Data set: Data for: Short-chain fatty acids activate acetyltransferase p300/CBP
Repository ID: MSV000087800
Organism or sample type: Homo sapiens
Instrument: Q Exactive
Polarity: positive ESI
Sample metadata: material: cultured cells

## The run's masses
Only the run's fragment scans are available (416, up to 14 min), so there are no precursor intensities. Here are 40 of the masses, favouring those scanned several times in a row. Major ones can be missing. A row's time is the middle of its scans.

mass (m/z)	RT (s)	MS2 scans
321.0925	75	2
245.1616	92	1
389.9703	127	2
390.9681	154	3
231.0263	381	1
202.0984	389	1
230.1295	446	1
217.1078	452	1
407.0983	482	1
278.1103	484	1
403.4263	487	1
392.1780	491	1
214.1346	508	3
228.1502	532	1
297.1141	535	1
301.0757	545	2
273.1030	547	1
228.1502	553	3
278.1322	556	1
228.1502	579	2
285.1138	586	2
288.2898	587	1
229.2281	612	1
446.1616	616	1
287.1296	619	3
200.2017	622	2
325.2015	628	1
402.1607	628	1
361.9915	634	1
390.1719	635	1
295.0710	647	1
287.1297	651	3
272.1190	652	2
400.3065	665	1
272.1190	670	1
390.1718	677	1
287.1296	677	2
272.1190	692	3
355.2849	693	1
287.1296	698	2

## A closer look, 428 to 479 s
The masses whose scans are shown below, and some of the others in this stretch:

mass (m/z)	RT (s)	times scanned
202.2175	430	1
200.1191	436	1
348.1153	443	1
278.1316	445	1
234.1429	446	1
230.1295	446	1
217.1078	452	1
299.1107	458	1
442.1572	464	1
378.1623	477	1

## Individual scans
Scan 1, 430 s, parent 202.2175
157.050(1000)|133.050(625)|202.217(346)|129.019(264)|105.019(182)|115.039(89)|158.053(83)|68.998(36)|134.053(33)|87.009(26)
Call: Tentative composition C12H28NO+. The call may need more than this one scan. Much of the strong signal is not assigned to this ion.

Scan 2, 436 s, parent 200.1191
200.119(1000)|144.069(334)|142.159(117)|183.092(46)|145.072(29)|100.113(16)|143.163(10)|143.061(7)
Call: Precursor loses NH3 to 183.092. Tentatively N-(propan-2-ylideneamino)quinolin-2-amine, CC(C)=NNc1ccc2ccccc2n1 (C12H13N3, [M+H]+). Confidence 0.55.
Possible structures for C12H13N3 [M+H]+ (probability): N-(propan-2-ylideneamino)quinolin-2-amine, CC(C)=NNc1ccc2ccccc2n1 55% | N-(propan-2-ylideneamino)quinolin-8-amine, CC(C)=NNc1cccc2cccnc12 10% | N-(propan-2-ylideneamino)isoquinolin-1-amine, CC(C)=NNc1nccc2ccccc12 3% | something else 32%

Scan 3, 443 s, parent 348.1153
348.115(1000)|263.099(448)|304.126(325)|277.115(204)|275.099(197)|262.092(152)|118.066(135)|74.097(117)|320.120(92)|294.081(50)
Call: Precursor loses CO to 320.120, CO2 to 304.126. By mass alone: 118.066 C8H8N+. Formula candidates: C21H19NO2P+, score 0.59. Top candidate: [M+H]+ of C21H18NO2P. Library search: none.

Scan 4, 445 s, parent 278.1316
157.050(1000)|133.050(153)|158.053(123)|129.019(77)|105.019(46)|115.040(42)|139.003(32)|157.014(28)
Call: Likely Triethyl citrate, CCOC(=O)CC(O)(CC(=O)OCC)C(=O)OCC (C12H20O7, [M+H]+). What was isolated is the M+1 isotope of that ion. Confidence 0.79.

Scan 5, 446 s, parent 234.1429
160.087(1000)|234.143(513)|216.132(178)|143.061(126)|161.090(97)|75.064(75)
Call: Precursor loses H2O to 216.132. Formula: undetermined. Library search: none.

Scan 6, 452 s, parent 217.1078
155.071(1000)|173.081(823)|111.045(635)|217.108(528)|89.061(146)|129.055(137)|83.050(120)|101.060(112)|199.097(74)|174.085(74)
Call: Fragments: 173.081 C8H13O4+, 155.071 C8H11O3+, 129.055 C6H9O3+, 111.045 C6H7O2+, 89.061 C4H9O2+, 83.050 C5H7O+. Tentatively Lactone G (AA-DEG), O=C1CCCCC(=O)OCCOCCO1 (C10H16O5, [M+H]+). Confidence 0.63.
Possible structures for C10H16O5 [M+H]+ (probability): Lactone G (AA-DEG), O=C1CCCCC(=O)OCCOCCO1 63% | something else 37%

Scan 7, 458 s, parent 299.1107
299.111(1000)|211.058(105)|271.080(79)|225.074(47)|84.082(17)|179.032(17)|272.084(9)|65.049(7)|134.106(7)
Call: Precursor loses C2H4 to 271.080. Formula: undetermined. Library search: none.

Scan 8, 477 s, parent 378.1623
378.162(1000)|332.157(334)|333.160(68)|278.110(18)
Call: Precursor loses CH2O2 to 332.157. Peaks explained: 332.157 C21H19FN3+, 278.110 C17H13FN3+. Tentative composition C22H21FN3O2+. Confidence 0.60.

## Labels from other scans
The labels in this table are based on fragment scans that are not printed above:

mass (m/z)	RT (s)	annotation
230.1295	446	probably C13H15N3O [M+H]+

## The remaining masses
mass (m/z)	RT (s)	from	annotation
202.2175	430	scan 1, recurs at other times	tentatively C12H28NO+ (the spectrum may be mixed) (perhaps background, or a peak's tail)
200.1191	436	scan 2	tentatively N-(propan-2-ylideneamino)quinolin-2-amine, C12H13N3 [M+H]+
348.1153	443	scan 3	no label
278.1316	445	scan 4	perhaps an isotope peak of C12H21O7+
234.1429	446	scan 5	no label
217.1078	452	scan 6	tentatively Lactone G (AA-DEG), C10H16O5 [M+H]+, usually a lab contaminant
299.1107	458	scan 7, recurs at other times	no label (perhaps background, or a peak's tail)
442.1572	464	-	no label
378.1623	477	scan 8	tentatively C22H21FN3O2+